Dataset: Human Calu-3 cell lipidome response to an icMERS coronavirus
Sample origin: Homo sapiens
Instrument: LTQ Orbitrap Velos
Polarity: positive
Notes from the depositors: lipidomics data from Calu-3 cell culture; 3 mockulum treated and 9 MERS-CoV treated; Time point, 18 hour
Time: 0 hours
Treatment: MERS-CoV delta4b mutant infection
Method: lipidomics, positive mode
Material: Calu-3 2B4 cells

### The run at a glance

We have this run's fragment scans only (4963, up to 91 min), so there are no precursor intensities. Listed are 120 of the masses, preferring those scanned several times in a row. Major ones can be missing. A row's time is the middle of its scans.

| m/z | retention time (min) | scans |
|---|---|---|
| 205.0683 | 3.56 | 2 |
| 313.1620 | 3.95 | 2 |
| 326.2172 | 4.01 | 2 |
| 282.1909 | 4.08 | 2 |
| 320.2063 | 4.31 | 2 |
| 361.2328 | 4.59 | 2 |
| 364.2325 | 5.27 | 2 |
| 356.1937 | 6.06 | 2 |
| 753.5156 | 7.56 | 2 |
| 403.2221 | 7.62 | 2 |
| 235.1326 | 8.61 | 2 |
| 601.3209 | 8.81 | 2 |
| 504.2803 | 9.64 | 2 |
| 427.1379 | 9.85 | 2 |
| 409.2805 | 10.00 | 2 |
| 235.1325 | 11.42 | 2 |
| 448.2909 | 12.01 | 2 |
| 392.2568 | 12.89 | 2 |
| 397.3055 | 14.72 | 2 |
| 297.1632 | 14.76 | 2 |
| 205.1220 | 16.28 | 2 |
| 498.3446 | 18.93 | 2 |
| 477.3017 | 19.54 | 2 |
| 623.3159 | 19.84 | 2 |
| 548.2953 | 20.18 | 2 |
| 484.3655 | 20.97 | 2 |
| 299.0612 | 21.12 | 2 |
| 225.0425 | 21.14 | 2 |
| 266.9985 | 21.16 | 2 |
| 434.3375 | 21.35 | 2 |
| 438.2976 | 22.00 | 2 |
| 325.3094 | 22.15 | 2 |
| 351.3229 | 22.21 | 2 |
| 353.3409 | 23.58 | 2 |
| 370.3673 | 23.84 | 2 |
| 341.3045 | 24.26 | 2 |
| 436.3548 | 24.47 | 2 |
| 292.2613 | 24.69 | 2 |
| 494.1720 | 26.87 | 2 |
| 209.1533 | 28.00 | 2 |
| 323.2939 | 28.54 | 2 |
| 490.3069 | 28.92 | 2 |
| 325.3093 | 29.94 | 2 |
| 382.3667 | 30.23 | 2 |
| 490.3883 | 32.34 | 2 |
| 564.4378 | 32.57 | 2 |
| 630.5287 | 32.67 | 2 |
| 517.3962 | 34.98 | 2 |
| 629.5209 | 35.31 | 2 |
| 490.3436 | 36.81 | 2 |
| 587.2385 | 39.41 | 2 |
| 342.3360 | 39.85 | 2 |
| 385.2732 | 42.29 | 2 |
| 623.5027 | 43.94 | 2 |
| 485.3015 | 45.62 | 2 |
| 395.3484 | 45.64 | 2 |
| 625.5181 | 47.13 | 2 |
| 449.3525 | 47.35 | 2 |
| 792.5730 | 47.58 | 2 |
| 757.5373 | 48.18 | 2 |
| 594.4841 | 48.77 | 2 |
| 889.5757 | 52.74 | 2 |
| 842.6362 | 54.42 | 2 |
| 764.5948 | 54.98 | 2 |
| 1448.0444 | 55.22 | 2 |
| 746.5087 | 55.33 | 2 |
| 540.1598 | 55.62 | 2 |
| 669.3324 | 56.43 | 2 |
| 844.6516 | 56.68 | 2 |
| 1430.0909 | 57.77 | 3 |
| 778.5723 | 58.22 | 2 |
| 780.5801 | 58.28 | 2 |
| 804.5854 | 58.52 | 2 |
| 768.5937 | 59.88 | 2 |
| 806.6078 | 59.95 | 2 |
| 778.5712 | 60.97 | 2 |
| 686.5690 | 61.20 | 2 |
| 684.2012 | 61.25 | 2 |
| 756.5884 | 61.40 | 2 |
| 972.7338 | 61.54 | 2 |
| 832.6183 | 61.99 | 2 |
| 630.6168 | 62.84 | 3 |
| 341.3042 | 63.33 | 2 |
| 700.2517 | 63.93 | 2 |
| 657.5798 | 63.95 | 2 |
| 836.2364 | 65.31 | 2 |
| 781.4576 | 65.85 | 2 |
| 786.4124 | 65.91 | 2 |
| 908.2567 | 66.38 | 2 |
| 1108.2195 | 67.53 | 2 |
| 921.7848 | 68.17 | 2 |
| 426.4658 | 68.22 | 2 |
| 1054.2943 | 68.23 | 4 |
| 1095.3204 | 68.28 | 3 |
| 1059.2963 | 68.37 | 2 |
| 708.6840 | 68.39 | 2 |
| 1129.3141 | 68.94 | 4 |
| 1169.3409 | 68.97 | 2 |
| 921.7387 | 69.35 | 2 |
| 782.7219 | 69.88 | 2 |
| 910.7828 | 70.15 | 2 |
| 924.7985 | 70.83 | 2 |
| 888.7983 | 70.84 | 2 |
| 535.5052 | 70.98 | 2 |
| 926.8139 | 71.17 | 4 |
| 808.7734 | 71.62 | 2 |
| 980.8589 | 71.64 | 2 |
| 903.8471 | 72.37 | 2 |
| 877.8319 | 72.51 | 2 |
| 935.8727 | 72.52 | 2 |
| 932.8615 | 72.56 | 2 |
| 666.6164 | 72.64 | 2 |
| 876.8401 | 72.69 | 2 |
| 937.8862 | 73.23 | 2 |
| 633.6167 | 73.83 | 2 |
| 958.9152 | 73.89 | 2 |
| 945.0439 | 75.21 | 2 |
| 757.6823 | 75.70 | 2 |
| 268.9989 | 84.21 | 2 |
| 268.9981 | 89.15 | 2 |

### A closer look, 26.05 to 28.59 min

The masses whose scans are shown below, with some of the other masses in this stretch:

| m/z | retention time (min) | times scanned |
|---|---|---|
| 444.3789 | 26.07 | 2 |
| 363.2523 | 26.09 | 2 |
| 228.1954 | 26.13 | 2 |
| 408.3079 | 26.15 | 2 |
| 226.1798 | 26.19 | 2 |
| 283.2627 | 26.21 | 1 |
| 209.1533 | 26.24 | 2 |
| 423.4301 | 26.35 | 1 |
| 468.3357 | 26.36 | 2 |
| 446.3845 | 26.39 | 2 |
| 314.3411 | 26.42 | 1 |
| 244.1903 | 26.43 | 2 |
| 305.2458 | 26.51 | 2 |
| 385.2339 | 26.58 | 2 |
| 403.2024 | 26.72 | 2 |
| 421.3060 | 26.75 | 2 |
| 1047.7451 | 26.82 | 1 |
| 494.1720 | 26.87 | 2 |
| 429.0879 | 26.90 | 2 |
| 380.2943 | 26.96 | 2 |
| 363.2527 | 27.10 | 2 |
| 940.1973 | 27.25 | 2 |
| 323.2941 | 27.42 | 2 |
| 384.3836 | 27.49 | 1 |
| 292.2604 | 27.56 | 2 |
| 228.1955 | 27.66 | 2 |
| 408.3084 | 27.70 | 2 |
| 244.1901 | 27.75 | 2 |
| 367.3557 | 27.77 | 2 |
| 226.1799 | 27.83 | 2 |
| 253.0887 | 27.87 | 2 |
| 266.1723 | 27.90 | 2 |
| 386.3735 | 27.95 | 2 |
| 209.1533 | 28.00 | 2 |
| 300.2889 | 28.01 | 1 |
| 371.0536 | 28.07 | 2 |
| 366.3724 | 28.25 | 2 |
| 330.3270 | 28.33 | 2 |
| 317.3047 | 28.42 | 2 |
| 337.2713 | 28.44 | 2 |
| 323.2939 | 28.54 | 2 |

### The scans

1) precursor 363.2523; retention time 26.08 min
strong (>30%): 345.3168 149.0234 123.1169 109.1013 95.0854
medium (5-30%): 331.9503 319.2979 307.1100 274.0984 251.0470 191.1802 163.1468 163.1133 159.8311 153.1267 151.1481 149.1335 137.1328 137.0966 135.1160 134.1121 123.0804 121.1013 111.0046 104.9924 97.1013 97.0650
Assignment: Ion C22H35O4+, likely [M+H]+ of C22H34O4; structure open. Likely class: Benzene and substituted derivatives.
Annotated peaks: m/z 95.0854 C7H11+ | m/z 97.0650 C6H9O+ | m/z 97.1013 C7H13+ | m/z 109.1013 C8H13+ | m/z 121.1013 C9H13+ | m/z 123.0804 C8H11O+ | m/z 123.1169 C9H15+ | m/z 135.1160 C10H15+ | m/z 137.0966 C9H13O+ | m/z 137.1328 C10H17+ | m/z 149.0234 C8H5O3+ | m/z 149.1335 C11H17+ | m/z 151.1481 C11H19+ | m/z 153.1267 C10H17O+ | m/z 191.1802 C14H23+ (C8H12O4 lost)

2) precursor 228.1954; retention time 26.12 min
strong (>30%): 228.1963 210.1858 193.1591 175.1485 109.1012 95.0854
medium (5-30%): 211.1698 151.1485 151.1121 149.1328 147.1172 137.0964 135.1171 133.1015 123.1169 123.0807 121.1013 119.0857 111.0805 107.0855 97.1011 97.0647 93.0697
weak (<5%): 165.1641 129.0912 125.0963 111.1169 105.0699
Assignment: The ion is C13H26NO2+.
Annotated peaks: m/z 93.0697 C7H9+ | m/z 95.0854 C7H11+ (C6H15NO2 lost) | m/z 97.0647 C6H9O+ (C7H17NO lost) | m/z 97.1011 C7H13+ (C6H13NO2 lost) | m/z 107.0855 C8H11+ | m/z 109.1012 C8H13+ (C5H13NO2 lost) | m/z 111.0805 C7H11O+ (C6H15NO lost) | m/z 111.1169 C8H15+ (C5H11NO2 lost) | m/z 119.0857 C9H11+ | m/z 121.1013 C9H13+ | m/z 123.0807 C8H11O+ | m/z 123.1169 C9H15+ (C4H11NO2 lost) | m/z 133.1015 C10H13+ | m/z 135.1171 C10H15+ | m/z 147.1172 C11H15+ | m/z 149.1328 C11H17+ | m/z 151.1121 C10H15O+ | m/z 151.1485 C11H19+ (C2H7NO2 lost) | m/z 165.1641 C12H21+ (CH5NO2 lost) | m/z 175.1485 C13H19+ (2 H2O + NH3 lost) | m/z 193.1591 C13H21O+ (H2O + NH3 lost) | m/z 210.1858 C13H24NO+ (H2O lost) | m/z 211.1698 C13H23O2+ (NH3 lost) | m/z 228.1963 C13H26NO2+ precursor

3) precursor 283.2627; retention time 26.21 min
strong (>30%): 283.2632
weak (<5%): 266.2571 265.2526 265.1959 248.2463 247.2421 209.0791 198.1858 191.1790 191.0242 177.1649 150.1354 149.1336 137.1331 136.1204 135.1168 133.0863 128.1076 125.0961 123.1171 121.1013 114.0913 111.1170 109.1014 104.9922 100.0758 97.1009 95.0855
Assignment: Ion C18H35O2+, likely [M+H]+ of C18H34O2; structure open.
Annotated peaks: m/z 95.0855 C7H11+ (C11H24O2 lost) | m/z 97.1009 C7H13+ (C11H22O2 lost) | m/z 109.1014 C8H13+ (C10H22O2 lost) | m/z 111.1170 C8H15+ (C10H20O2 lost) | m/z 121.1013 C9H13+ | m/z 123.1171 C9H15+ (C9H20O2 lost) | m/z 125.0961 C8H13O+ (C10H22O lost) | m/z 135.1168 C10H15+ | m/z 137.1331 C10H17+ (C8H18O2 lost) | m/z 149.1336 C11H17+ | m/z 247.2421 C18H31+ (2 H2O lost) | m/z 265.2526 C18H33O+ (H2O lost) | m/z 283.2632 C18H35O2+ precursor

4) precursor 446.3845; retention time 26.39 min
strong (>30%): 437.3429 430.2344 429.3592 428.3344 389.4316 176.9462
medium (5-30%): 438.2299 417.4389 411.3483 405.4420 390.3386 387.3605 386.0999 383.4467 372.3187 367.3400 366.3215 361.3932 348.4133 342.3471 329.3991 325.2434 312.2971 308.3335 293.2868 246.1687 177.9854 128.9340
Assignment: Losses from the precursor: NH3 to 429.3592, H2O + NH3 to 411.3483.

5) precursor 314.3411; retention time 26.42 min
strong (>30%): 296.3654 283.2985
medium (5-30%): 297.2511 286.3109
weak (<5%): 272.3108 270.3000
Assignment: Best ion formula, uncertain: C20H44NO+.

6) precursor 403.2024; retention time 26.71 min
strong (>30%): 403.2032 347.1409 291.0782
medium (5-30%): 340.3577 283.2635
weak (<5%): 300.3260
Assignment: Best ion formula, uncertain: C23H32O4P+.
Annotated peaks: m/z 291.0782 C15H16O4P+ (C8H16 lost) | m/z 347.1409 C19H24O4P+ (C4H8 lost) | m/z 403.2032 C23H32O4P+ precursor
Possible structures for C23H31O4P [M+H]+ (probability): Cc1cc2c(c(C(C)(C)C)c1)OP(=O)(O)Oc1c(cc(C)cc1C(C)(C)C)C2 0.16 | something else 0.84

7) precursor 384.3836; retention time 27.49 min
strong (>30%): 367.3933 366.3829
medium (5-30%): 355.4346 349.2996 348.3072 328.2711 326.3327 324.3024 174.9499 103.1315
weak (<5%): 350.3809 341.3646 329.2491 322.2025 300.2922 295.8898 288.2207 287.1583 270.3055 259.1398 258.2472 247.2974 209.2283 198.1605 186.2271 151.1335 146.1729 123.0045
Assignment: Best ion formula, uncertain: C24H50NO2+. Much of the strong signal is not assigned to this ion.

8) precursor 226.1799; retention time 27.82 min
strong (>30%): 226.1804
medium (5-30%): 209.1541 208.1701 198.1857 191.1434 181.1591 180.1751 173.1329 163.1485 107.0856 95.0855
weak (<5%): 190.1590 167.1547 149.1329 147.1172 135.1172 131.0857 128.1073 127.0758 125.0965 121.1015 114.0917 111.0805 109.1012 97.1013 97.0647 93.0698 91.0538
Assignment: The ion is C13H24NO2+.
Annotated peaks: m/z 93.0698 C7H9+ (C6H15NO2 lost) | m/z 95.0855 C7H11+ (C6H13NO2 lost) | m/z 97.0647 C6H9O+ (C7H15NO lost) | m/z 107.0856 C8H11+ (C5H13NO2 lost) | m/z 109.1012 C8H13+ (C5H11NO2 lost) | m/z 111.0805 C7H11O+ (C6H13NO lost) | m/z 121.1015 C9H13+ (C4H11NO2 lost) | m/z 125.0965 C8H13O+ (C5H11NO lost) | m/z 128.1073 C7H14NO+ (C6H10O lost) | m/z 131.0857 C10H11+ | m/z 147.1172 C11H15+ | m/z 149.1329 C11H17+ (C2H7NO2 lost) | m/z 163.1485 C12H19+ (CH5NO2 lost) | m/z 173.1329 C13H17+ (2 H2O + NH3 lost) | m/z 180.1751 C12H22N+ (CH2O2 lost) | m/z 181.1591 C12H21O+ (CH3NO lost) | m/z 191.1434 C13H19O+ (H2O + NH3 lost) | m/z 198.1857 C12H24NO+ (CO lost) | m/z 208.1701 C13H22NO+ (H2O lost) | m/z 209.1541 C13H21O2+ (NH3 lost) | m/z 226.1804 C13H24NO2+ precursor

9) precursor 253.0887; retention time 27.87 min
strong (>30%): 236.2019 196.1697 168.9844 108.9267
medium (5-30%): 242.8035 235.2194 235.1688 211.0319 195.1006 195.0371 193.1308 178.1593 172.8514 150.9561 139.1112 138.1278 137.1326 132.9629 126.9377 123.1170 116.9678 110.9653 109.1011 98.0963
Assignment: Small ions: 123.1170 C9H15+, 109.1011 C8H13+.

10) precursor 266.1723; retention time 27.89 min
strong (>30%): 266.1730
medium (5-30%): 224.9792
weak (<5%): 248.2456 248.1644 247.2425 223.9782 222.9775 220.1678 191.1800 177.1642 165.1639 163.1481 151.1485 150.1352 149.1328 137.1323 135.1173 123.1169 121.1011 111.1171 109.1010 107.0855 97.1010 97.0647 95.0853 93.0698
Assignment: The ion is C13H25NNaO3+. Another ion of the same compound would help confirm this.
Annotated peaks: m/z 93.0698 C7H9+ | m/z 95.0853 C7H11+ (C6H14NNaO3 lost) | m/z 97.0647 C6H9O+ (C7H16NNaO2 lost) | m/z 97.1010 C7H13+ (C6H12NNaO3 lost) | m/z 107.0855 C8H11+ | m/z 109.1010 C8H13+ (C5H12NNaO3 lost) | m/z 111.1171 C8H15+ (C5H10NNaO3 lost) | m/z 121.1011 C9H13+ | m/z 123.1169 C9H15+ (C4H10NNaO3 lost) | m/z 135.1173 C10H15+ | m/z 137.1323 C10H17+ (C3H8NNaO3 lost) | m/z 149.1328 C11H17+ | m/z 151.1485 C11H19+ (C2H6NNaO3 lost) | m/z 163.1481 C12H19+ | m/z 165.1639 C12H21+ (CH4NNaO3 lost) | m/z 177.1642 C13H21+ | m/z 220.1678 C12H23NNaO+ (CH2O2 lost) | m/z 266.1730 C13H25NNaO3+ precursor

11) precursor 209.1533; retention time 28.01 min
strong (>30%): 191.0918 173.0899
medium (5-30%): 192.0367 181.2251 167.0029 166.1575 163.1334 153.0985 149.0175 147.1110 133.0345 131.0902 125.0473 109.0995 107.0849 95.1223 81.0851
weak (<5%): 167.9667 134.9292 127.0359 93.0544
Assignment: The ion is C13H21O2+. A better scan would help confirm this. Much of the strong signal is not assigned to this ion.

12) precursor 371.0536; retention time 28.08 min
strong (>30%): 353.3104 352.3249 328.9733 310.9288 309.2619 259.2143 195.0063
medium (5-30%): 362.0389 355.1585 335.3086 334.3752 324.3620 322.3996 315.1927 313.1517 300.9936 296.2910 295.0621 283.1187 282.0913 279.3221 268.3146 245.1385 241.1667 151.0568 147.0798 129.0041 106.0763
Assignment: Likely metal adduct ion. A better scan would help confirm this.

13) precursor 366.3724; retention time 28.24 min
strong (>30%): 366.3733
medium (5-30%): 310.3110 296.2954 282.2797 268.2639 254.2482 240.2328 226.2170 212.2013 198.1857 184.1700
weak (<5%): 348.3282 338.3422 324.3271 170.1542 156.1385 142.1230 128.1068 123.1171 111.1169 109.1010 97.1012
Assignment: Ion C24H48NO+, likely [M+H]+ of C24H47NO; structure open.
Annotated peaks: m/z 97.1012 C7H13+ | m/z 109.1010 C8H13+ | m/z 111.1169 C8H15+ | m/z 123.1171 C9H15+ | m/z 128.1068 C7H14NO+ | m/z 142.1230 C8H16NO+ | m/z 156.1385 C9H18NO+ | m/z 170.1542 C10H20NO+ (C14H28 lost) | m/z 184.1700 C11H22NO+ (C13H26 lost) | m/z 198.1857 C12H24NO+ (C12H24 lost) | m/z 212.2013 C13H26NO+ (C11H22 lost) | m/z 226.2170 C14H28NO+ (C10H20 lost) | m/z 240.2328 C15H30NO+ (C9H18 lost) | m/z 254.2482 C16H32NO+ (C8H16 lost) | m/z 268.2639 C17H34NO+ (C7H14 lost) | m/z 282.2797 C18H36NO+ (C6H12 lost) | m/z 296.2954 C19H38NO+ (C5H10 lost) | m/z 310.3110 C20H40NO+ (C4H8 lost) | m/z 324.3271 C21H42NO+ (C3H6 lost) | m/z 338.3422 C22H44NO+ (C2H4 lost) | m/z 366.3733 C24H48NO+ precursor

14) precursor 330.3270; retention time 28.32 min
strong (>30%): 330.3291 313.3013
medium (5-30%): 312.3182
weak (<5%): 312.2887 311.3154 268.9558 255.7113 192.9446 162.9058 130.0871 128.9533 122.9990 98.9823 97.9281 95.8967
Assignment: Losses from the precursor: NH3 to 313.3013, H2O to 312.3182. Small ions: 130.0871 C6H12NO2+.

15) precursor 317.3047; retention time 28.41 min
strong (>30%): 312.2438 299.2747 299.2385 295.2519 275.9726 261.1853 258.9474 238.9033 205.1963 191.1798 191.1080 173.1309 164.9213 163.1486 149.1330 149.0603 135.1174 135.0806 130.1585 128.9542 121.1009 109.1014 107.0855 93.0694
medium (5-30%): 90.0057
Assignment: The ion is C19H41O3+. A better scan would help confirm this.

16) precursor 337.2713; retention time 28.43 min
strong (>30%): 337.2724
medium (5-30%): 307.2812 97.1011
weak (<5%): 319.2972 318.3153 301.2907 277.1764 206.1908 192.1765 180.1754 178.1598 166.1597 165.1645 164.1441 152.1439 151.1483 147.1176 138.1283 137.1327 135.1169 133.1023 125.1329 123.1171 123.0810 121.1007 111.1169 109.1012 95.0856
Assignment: Small ions: 137.1327 C10H17+, 135.1169 C10H15+, 125.1329 C9H17+, 123.1171 C9H15+, 123.0810 C8H11O+, 121.1007 C9H13+, 111.1169 C8H15+, 109.1012 C8H13+, 97.1011 C7H13+, 95.0856 C7H11+.

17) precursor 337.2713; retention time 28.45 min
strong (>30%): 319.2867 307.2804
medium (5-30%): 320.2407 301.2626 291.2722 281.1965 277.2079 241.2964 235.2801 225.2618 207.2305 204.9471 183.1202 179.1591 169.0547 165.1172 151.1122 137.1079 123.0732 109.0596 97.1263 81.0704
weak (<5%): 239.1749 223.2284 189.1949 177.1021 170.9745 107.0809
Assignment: Small ions: 137.1079 C8H13N2+, 81.0704 C6H9+.

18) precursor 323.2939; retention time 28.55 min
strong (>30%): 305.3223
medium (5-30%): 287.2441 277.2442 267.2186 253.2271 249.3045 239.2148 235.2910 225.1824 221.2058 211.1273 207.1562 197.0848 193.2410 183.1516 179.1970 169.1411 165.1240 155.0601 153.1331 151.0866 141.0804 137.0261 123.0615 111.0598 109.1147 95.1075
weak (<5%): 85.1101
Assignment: The ion is C21H39O2+. A better scan would help confirm this. Much of the strong signal is not assigned to this ion.

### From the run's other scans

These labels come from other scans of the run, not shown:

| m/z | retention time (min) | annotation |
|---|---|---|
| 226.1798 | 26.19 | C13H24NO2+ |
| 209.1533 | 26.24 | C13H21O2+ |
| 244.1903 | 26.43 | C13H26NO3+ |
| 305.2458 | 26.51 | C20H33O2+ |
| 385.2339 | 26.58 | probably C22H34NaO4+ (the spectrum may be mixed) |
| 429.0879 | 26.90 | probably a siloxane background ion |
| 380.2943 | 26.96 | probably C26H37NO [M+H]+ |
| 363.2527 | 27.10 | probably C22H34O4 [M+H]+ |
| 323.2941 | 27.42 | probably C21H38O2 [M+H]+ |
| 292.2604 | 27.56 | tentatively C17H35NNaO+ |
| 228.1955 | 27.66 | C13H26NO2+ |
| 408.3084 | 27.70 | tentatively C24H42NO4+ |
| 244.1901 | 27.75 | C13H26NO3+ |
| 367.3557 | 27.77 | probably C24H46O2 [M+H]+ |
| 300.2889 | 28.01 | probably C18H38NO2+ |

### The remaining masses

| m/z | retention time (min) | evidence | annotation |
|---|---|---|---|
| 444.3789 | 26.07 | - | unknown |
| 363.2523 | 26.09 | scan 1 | probably C22H34O4 [M+H]+ |
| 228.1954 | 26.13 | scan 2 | C13H26NO2+ |
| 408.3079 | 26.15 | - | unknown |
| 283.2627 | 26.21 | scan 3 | probably C18H34O2 [M+H]+ |
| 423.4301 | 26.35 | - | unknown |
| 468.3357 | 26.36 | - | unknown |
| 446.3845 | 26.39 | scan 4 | unknown |
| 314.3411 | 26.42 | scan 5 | tentatively C20H44NO+ |
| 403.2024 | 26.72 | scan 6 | tentatively C23H32O4P+ |
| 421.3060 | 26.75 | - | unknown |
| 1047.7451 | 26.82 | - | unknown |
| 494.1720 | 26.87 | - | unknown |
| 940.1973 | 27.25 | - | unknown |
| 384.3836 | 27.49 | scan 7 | tentatively C24H50NO2+ (the spectrum may be mixed) |
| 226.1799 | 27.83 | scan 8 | C13H24NO2+ |
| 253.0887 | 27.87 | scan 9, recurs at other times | unknown (perhaps background, or a peak's tail) |
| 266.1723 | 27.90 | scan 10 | probably C13H25NNaO3+ |
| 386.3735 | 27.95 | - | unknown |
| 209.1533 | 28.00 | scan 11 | probably C13H21O2+ (the spectrum may be mixed) |
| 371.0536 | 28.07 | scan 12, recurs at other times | probably a metal adduct ion (perhaps background, or a peak's tail) |
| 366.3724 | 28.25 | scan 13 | probably C24H47NO [M+H]+ |
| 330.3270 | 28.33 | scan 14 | unknown |
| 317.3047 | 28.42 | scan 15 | probably C19H41O3+ |
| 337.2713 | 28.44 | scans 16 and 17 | unknown |
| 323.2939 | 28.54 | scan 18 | probably C21H39O2+ (the spectrum may be mixed) |